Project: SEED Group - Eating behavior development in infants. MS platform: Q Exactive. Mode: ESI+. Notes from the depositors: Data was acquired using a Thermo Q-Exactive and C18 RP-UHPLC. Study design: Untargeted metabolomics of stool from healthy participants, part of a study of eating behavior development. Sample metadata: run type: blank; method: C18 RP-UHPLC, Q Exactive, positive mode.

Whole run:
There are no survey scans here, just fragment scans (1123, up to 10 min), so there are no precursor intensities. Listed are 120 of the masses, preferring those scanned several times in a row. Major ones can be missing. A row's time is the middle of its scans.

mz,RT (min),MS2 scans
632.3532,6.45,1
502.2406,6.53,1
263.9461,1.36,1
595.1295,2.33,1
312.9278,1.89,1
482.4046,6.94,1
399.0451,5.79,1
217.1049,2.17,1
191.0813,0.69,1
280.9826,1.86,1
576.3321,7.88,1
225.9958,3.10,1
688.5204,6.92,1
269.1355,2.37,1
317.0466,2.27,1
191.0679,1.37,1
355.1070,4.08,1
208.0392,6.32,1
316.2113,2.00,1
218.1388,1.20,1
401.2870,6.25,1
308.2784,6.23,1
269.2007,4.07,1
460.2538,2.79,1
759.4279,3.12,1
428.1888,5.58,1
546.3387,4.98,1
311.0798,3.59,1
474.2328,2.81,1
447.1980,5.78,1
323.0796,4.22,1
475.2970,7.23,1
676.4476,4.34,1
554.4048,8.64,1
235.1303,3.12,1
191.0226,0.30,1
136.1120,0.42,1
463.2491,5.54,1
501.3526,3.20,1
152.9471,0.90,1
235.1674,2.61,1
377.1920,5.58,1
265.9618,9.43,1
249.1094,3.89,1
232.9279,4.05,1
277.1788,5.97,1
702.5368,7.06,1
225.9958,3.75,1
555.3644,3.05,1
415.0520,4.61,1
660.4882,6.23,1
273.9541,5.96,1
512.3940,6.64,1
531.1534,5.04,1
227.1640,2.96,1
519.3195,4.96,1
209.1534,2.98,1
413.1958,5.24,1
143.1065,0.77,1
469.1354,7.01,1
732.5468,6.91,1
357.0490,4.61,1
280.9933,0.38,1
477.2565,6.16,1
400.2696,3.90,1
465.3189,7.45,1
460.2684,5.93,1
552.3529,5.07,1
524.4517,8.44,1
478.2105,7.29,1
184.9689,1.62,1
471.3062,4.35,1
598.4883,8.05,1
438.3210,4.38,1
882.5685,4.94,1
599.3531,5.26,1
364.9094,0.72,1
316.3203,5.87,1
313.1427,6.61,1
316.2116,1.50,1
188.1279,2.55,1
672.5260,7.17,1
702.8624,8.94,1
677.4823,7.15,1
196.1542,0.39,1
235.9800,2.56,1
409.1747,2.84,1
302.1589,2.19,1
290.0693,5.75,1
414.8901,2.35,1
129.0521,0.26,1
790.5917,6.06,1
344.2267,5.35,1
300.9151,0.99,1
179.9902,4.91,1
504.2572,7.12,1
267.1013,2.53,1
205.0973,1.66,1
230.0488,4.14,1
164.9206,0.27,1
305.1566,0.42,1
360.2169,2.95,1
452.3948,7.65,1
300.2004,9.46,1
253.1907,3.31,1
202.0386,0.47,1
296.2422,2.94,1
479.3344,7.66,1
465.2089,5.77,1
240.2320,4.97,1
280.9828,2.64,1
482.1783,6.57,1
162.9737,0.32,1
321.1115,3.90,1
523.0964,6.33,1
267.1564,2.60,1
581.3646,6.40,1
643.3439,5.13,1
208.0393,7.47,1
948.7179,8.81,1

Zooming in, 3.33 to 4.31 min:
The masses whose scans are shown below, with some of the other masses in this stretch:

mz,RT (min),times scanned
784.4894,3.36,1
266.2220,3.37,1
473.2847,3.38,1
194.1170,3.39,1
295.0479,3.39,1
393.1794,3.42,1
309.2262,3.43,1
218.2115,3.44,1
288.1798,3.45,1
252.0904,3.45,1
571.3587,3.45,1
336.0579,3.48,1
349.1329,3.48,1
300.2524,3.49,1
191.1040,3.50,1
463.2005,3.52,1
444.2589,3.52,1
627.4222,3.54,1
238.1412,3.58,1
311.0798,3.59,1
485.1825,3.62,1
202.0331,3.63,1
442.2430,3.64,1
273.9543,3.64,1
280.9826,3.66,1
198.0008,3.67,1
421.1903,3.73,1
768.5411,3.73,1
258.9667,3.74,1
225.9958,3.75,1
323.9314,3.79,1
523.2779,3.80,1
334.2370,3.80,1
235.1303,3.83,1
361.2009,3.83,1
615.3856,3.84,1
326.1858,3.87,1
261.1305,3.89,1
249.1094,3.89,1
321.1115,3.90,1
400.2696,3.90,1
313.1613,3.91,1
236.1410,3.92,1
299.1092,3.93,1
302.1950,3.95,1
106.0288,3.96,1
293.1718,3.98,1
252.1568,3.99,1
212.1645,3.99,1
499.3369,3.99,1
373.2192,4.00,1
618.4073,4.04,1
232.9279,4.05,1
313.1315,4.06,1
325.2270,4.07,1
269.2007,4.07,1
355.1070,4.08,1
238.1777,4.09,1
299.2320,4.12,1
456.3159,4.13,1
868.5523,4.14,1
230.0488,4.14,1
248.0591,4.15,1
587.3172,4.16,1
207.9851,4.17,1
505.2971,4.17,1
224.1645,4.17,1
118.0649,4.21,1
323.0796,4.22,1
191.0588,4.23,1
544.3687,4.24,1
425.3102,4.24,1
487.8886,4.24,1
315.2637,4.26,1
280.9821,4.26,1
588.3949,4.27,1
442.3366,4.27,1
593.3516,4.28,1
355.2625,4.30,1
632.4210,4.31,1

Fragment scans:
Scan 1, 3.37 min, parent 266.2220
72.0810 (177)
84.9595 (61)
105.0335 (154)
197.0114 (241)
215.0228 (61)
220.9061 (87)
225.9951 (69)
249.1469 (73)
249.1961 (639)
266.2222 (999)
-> Mass differences fit NH3 to 249.1961. Low-mass fragments fit 72.0810 C4H10N+.

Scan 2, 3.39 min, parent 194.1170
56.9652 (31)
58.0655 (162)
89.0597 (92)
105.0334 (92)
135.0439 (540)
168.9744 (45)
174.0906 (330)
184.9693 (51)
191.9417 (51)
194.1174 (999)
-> Likely formula C11H15NO2 ([M+H]+, ion C11H16NO2+). Confidence 0.79.
Fragment ions: 58.0655 C3H8N+ (C8H8O2 lost) | 105.0334 C7H5O+ (C4H11NO lost) | 135.0439 C8H7O2+ (C3H9N lost) | 194.1174 C11H16NO2+ precursor

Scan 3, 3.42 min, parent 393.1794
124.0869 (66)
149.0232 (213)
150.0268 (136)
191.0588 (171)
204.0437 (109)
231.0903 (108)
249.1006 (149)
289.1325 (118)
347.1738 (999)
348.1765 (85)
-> Mass differences fit CH2O2 to 347.1738. Low-mass fragments fit 124.0869 C6H10N3+.

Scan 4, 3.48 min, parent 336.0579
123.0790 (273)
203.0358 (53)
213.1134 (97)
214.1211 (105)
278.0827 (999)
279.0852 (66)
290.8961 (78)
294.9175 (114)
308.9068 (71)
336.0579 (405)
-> No annotation.

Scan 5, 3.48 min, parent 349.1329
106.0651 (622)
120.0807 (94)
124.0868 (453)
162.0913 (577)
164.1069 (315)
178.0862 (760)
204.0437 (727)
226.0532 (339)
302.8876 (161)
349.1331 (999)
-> Likely formula C16H20N4O3S ([M+H]+, ion C16H21N4O3S+). Confidence 0.97. Likely class: Benzene and substituted derivatives.
Chance of each structure for C16H20N4O3S [M+H]+: 10% CC(=O)CCNc1ccc(S(=O)(=O)Nc2nc(C)cc(C)n2)cc1 (in silico) | 90% other
Fragment ions: 106.0651 C7H8N+ | 120.0807 C8H10N+ | 124.0868 C6H10N3+ | 162.0913 C10H12NO+ (C6H9N3O2S lost) | 164.1069 C10H14NO+ (C6H7N3O2S lost) | 178.0862 C10H12NO2+ (C6H9N3OS lost) | 226.0532 C10H12NO3S+ (C6H9N3 lost) | 349.1331 C16H21N4O3S+ precursor

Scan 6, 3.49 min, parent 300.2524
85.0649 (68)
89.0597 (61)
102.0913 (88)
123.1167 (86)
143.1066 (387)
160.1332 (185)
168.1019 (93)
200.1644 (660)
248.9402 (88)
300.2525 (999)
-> Low-mass fragments fit 160.1332 C8H18NO2+, 143.1066 C8H15O2+, 123.1167 C9H15+, 102.0913 C5H12NO+, 89.0597 C4H9O2+, 85.0649 C5H9O+. Candidate ion formulas, none certain: C17H34NO3+ 0.25.

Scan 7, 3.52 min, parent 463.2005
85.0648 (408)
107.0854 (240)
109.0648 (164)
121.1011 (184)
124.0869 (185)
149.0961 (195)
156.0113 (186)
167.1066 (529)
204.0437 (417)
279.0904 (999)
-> Likely formula C22H30N4O5S ([M+H]+, ion C22H31N4O5S+). Confidence 0.71. Likely class: Benzene and substituted derivatives.
Fragment ions: 85.0648 C5H9O+ | 107.0854 C8H11+ | 109.0648 C7H9O+ | 121.1011 C9H13+ | 124.0869 C6H10N3+ | 149.0961 C10H13O+ | 156.0113 C6H6NO2S+ | 167.1066 C10H15O2+ | 279.0904 C12H15N4O2S+ (C10H16O3 lost)

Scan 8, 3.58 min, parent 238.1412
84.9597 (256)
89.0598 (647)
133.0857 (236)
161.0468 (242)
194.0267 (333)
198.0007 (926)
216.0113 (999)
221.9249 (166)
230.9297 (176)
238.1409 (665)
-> Composition C11H21NNaO3+; not identified further. Another ion of the same compound would help confirm this. Much of the strong signal is not assigned to this ion.

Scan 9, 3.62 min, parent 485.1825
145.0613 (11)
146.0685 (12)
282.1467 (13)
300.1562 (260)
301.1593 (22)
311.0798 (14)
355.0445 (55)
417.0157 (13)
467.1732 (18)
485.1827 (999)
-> Best ion formula, uncertain: C22H30N4NaO5S+. Another ion of the same compound would help confirm this. Confidence 0.68.
Fragment ions: 145.0613 C5H9N2O3+ | 146.0685 C6H9N3Na+ | 282.1467 C16H21NNaO2+ | 467.1732 C22H28N4NaO4S+ (H2O lost) | 485.1827 C22H30N4NaO5S+ precursor

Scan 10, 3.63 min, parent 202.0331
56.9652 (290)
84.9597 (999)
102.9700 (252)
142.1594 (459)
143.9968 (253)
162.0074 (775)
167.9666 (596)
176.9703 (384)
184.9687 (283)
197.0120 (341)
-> Reads as inorganic or metal-containing ion. Confidence 0.80.

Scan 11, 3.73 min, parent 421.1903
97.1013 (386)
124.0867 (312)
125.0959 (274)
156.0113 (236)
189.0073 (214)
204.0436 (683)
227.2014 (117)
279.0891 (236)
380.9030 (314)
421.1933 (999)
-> Low-mass fragments fit 125.0959 C8H13O+, 124.0867 C6H10N3+, 97.1013 C7H13+.

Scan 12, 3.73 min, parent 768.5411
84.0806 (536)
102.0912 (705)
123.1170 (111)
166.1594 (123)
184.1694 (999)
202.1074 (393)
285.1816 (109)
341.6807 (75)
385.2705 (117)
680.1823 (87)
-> Low-mass fragments fit 166.1594 C11H20N+, 123.1170 C9H15+, 102.0912 C5H12NO+, 84.0806 C5H10N+. Commonly read as 84.0806 (lysine or pipecolate immonium), though other structures fit.

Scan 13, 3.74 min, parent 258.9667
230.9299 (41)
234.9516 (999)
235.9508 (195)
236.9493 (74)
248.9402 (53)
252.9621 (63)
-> Reads as inorganic or metal-containing ion. Confidence 0.80.

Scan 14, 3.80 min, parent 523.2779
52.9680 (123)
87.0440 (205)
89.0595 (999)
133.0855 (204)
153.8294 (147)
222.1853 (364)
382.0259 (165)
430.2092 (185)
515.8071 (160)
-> Low-mass fragments fit 89.0595 C4H9O2+, 87.0440 C4H7O2+. Commonly read as 89.0595 (polyethylene glycol unit), though other structures fit. Candidate ion formulas, none certain: C28H40N2NaO6+ 0.12.

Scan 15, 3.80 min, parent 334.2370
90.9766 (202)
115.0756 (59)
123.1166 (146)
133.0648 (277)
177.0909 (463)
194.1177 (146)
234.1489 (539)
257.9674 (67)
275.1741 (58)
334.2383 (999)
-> Likely formula C20H31NO3 ([M+H]+, ion C20H32NO3+). Confidence 0.83. Likely class: Benzene and substituted derivatives.
Fragment ions: 115.0756 C6H11O2+ | 123.1166 C9H15+ | 133.0648 C9H9O+ | 177.0909 C11H13O2+ (C9H19NO lost) | 194.1177 C11H16NO2+ (C9H16O lost) | 234.1489 C14H20NO2+ (C6H12O lost) | 334.2383 C20H32NO3+ precursor

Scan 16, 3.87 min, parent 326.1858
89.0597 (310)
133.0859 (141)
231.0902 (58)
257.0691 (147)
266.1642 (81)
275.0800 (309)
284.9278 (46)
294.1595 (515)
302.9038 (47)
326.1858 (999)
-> Mass differences fit CH4O to 294.1595, C2H4O2 to 266.1642. Low-mass fragments fit 133.0859 C6H13O3+, 89.0597 C4H9O2+. Commonly read as 133.0859 (polyethylene glycol unit), 89.0597 (polyethylene glycol unit), though other structures fit.

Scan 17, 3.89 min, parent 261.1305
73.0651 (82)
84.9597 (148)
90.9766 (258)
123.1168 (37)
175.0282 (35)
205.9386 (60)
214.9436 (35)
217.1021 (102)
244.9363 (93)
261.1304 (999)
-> Composition C10H22NaO6+; not identified further. Another ion of the same compound would help confirm this.

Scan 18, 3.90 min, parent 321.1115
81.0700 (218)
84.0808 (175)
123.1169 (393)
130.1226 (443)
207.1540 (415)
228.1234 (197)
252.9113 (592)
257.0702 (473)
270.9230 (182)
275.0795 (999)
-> Low-mass fragments fit 130.1226 C7H16NO+, 123.1169 C9H15+, 84.0808 C5H10N+, 81.0700 C6H9+. Commonly read as 84.0808 (lysine or pipecolate immonium), though other structures fit.

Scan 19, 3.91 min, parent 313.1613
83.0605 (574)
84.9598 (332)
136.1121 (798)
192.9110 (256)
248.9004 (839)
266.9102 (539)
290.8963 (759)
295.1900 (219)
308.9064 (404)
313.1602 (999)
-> Low-mass fragments fit 83.0605 C4H7N2+.

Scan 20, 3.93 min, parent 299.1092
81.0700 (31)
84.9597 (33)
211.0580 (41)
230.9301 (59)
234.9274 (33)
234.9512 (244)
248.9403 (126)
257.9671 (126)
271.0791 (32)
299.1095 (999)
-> Mass differences fit C2H4 to 271.0791. Low-mass fragments fit 81.0700 C6H9+.

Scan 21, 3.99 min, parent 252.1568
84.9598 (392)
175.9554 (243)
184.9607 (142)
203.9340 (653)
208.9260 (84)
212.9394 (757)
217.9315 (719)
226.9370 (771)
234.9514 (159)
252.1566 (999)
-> Best ion formula, uncertain: C12H23NNaO3+. Another ion of the same compound would help confirm this. Much of the strong signal is not assigned to this ion.

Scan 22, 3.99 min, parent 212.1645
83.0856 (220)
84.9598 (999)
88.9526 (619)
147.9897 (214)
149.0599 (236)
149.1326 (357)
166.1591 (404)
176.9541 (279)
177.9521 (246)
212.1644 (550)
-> Best ion formula, uncertain: C12H22NO2+. Much of the strong signal is not assigned to this ion.

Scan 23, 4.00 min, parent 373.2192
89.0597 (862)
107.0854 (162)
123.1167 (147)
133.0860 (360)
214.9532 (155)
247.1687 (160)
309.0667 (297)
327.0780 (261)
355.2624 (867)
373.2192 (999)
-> Low-mass fragments fit 133.0860 C6H13O3+, 123.1167 C9H15+, 107.0854 C8H11+, 89.0597 C4H9O2+. Commonly read as 133.0860 (polyethylene glycol unit), 89.0597 (polyethylene glycol unit), though other structures fit.

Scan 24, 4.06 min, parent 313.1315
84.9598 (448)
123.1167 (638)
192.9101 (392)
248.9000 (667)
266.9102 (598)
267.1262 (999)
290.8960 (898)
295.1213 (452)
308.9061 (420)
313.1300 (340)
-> Best ion formula, uncertain: C15H22ClN2O3+. Much of the strong signal is not assigned to this ion.

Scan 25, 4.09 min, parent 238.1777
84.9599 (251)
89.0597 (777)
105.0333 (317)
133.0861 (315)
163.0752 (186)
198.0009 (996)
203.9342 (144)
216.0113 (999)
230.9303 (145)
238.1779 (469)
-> Composition C12H25NNaO2+; not identified further. Another ion of the same compound would help confirm this. Much of the strong signal is not assigned to this ion.

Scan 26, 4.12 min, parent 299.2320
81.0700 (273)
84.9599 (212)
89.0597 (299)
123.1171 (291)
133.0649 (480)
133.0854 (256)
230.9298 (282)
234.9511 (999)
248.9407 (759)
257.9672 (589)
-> Best ion formula, uncertain: C16H31N2O3+. This scan alone may not settle the call. Much of the strong signal is not assigned to this ion.

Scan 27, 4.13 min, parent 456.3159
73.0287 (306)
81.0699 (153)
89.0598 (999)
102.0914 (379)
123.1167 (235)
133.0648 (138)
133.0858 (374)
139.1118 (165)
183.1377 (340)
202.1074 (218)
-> Best ion formula, uncertain: C21H46NO9+. This scan alone may not settle the call. Confidence 0.89.
Fragment ions: 73.0287 C3H5O2+ | 81.0699 C6H9+ | 89.0598 C4H9O2+ | 123.1167 C9H15+ | 133.0648 C9H9O+ | 133.0858 C6H13O3+ | 139.1118 C9H15O+ | 183.1377 C11H19O2+ | 202.1074 C9H16NO4+

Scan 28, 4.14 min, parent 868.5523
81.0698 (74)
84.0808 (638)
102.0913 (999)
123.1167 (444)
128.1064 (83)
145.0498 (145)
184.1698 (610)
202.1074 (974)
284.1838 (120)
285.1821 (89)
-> Low-mass fragments fit 145.0498 C6H9O4+, 123.1167 C9H15+, 102.0913 C5H12NO+, 84.0808 C5H10N+, 81.0698 C6H9+. Commonly read as 84.0808 (lysine or pipecolate immonium), though other structures fit.

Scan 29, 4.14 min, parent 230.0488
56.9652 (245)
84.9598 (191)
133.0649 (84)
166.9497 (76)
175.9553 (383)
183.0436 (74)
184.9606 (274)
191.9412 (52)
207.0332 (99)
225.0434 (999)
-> Reads as inorganic or metal-containing ion. Confidence 0.80.

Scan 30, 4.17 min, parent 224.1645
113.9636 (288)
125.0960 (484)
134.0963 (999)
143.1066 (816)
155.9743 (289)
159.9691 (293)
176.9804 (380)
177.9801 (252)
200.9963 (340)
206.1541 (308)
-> Likely formula C13H21NO2 ([M+H]+, ion C13H22NO2+).

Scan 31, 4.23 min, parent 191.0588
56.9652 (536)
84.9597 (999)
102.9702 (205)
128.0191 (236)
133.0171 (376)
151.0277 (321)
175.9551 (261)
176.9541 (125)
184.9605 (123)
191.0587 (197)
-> Likely calcium adduct ion: CaC6H15O4+. Confidence 0.70.

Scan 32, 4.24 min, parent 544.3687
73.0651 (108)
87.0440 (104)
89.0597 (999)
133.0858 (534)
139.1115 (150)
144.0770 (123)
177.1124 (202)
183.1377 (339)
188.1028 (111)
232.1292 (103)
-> Likely formula C25H50O11 ([M+NH4]+, ion C25H54NO11+). This scan alone may not settle the call. Confidence 0.83.
Chance of each structure for C25H50O11 [M+NH4]+: 15% O=C(CCCCCCCCO)OCCOCCOCCOCCOCCOCCOCCOCCO (in silico) | 85% other
Fragment ions: 73.0651 C4H9O+ | 87.0440 C4H7O2+ | 89.0597 C4H9O2+ | 133.0858 C6H13O3+ | 139.1115 C9H15O+ | 177.1124 C8H17O4+ | 183.1377 C11H19O2+

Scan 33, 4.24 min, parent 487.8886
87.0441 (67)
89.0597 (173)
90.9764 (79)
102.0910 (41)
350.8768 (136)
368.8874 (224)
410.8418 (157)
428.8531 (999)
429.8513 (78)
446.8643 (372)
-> Reads as inorganic or metal-containing ion. Confidence 0.80.

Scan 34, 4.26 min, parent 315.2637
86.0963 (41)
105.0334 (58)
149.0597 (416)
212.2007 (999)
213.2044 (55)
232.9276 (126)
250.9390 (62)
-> Composition C17H35N2O3+; not identified further. Confidence 0.99.
Chance of each structure for C17H34N2O3 [M+H]+: 53% 2-[3-(decanoylamino)propyl-dimethylazaniumyl]acetate, CCCCCCCCCC(=O)NCCC[N+](C)(C)CC(=O)[O-] | 47% other
Fragment ions: 86.0963 C5H12N+ | 105.0334 C7H5O+ | 149.0597 C9H9O2+ | 212.2007 C13H26NO+ (C4H9NO2 lost)

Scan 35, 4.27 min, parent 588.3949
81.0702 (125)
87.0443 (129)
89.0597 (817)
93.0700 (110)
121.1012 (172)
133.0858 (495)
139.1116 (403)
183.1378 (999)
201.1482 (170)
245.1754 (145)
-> Likely formula C27H54O12 ([M+NH4]+, ion C27H58NO12+). Confidence 0.97.
Fragment ions: 81.0702 C6H9+ | 87.0443 C4H7O2+ | 89.0597 C4H9O2+ | 93.0700 C7H9+ | 121.1012 C9H13+ | 133.0858 C6H13O3+ | 139.1116 C9H15O+ | 183.1378 C11H19O2+ | 201.1482 C11H21O3+ | 245.1754 C13H25O4+

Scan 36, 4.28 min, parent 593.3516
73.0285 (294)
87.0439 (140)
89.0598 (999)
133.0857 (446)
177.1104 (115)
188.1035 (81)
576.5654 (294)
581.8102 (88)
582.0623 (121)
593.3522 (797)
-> Comes out with scan 35, and together they fit one molecule, C27H54O12, as [M+NH4]+ there and [M+Na]+ here. The ion is then C27H54NaO12+.
Fragment ions: 73.0285 C3H5O2+ | 87.0439 C4H7O2+ | 89.0598 C4H9O2+ | 133.0857 C6H13O3+ | 593.3522 C27H54NaO12+ precursor

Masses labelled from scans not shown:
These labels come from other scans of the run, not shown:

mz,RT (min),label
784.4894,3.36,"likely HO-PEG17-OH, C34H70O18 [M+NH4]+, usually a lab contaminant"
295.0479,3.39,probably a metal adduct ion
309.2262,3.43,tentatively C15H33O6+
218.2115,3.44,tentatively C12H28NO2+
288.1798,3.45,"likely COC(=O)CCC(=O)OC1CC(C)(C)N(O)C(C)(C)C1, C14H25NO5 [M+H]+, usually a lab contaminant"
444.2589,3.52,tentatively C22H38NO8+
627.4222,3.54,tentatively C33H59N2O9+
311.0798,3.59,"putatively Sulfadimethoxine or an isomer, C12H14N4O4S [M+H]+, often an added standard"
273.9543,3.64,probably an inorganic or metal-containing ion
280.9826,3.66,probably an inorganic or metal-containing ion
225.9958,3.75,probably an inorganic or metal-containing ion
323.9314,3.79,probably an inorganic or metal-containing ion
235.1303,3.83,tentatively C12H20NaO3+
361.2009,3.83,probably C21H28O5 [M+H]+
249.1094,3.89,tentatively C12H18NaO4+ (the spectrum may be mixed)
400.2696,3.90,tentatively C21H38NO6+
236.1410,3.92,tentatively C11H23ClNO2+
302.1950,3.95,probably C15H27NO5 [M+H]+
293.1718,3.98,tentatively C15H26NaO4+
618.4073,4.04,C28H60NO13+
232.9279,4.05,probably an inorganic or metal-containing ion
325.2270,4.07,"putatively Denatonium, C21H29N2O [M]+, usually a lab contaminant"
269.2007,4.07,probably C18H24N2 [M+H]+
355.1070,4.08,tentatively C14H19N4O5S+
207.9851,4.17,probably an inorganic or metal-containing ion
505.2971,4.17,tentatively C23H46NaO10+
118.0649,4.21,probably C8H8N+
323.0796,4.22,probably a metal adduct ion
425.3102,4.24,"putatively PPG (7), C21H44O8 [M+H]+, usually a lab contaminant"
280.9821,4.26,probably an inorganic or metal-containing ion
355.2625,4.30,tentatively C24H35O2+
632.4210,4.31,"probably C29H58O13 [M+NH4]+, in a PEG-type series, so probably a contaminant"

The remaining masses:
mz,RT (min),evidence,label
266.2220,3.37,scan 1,unknown
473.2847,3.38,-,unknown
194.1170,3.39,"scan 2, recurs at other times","probably C11H15NO2 [M+H]+ (perhaps background, or a peak's tail)"
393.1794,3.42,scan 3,unknown
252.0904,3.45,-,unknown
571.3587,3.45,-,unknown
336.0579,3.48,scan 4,unknown
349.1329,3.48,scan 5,probably C16H20N4O3S [M+H]+
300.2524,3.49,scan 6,unknown
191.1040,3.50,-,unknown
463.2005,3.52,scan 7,probably C22H30N4O5S [M+H]+
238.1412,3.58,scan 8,probably C11H21NNaO3+ (the spectrum may be mixed)
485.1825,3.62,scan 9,tentatively C22H30N4NaO5S+
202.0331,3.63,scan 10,probably an inorganic or metal-containing ion
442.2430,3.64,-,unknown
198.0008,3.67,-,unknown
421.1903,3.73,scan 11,unknown
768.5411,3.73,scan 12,unknown
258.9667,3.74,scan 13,probably an inorganic or metal-containing ion
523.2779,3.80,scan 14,unknown
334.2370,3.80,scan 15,probably C20H31NO3 [M+H]+
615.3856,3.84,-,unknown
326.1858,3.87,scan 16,unknown
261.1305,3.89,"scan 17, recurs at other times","probably C10H22NaO6+ (perhaps background, or a peak's tail)"
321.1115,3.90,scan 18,unknown
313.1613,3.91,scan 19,unknown
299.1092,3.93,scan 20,unknown
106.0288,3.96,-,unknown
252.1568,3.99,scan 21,tentatively C12H23NNaO3+ (the spectrum may be mixed)
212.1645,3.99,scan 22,tentatively C12H22NO2+ (the spectrum may be mixed)
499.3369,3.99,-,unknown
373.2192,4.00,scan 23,unknown
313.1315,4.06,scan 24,tentatively C15H22ClN2O3+ (the spectrum may be mixed)
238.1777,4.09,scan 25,probably C12H25NNaO2+ (the spectrum may be mixed)
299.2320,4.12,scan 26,tentatively C16H31N2O3+ (the spectrum may be mixed)
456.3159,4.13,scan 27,tentatively C21H46NO9+
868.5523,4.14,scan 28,unknown
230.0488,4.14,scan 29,probably an inorganic or metal-containing ion
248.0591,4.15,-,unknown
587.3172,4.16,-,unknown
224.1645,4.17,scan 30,probably C13H21NO2 [M+H]+
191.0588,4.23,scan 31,probably a calcium adduct ion
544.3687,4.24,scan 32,"probably C25H50O11 [M+NH4]+, in a PEG-type series, so probably a contaminant"
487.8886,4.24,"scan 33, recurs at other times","probably an inorganic or metal-containing ion (perhaps background, or a peak's tail)"
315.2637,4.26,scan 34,C17H35N2O3+
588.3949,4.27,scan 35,"probably C27H54O12 [M+NH4]+, in a PEG-type series, so probably a contaminant"
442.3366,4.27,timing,"probably [M+NH4]+ of the molecule that gives 425.3102 (putatively PPG (7)), usually a lab contaminant"
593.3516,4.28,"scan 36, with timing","probably [M+Na]+ of the molecule that gives 588.3949 (C27H54O12), in a PEG-type series, so probably a contaminant"

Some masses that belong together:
- At 4.24 min, 2 masses probably come from one molecule, putatively PPG (7) (C21H44O8), usually a lab contaminant: 425.3102 [M+H]+ and 442.3366 [M+NH4]+.
- At 4.27 min, 2 masses probably come from one molecule, C27H54O12, in a PEG-type series, so probably a contaminant: 588.3949 [M+NH4]+ and 593.3516 [M+Na]+.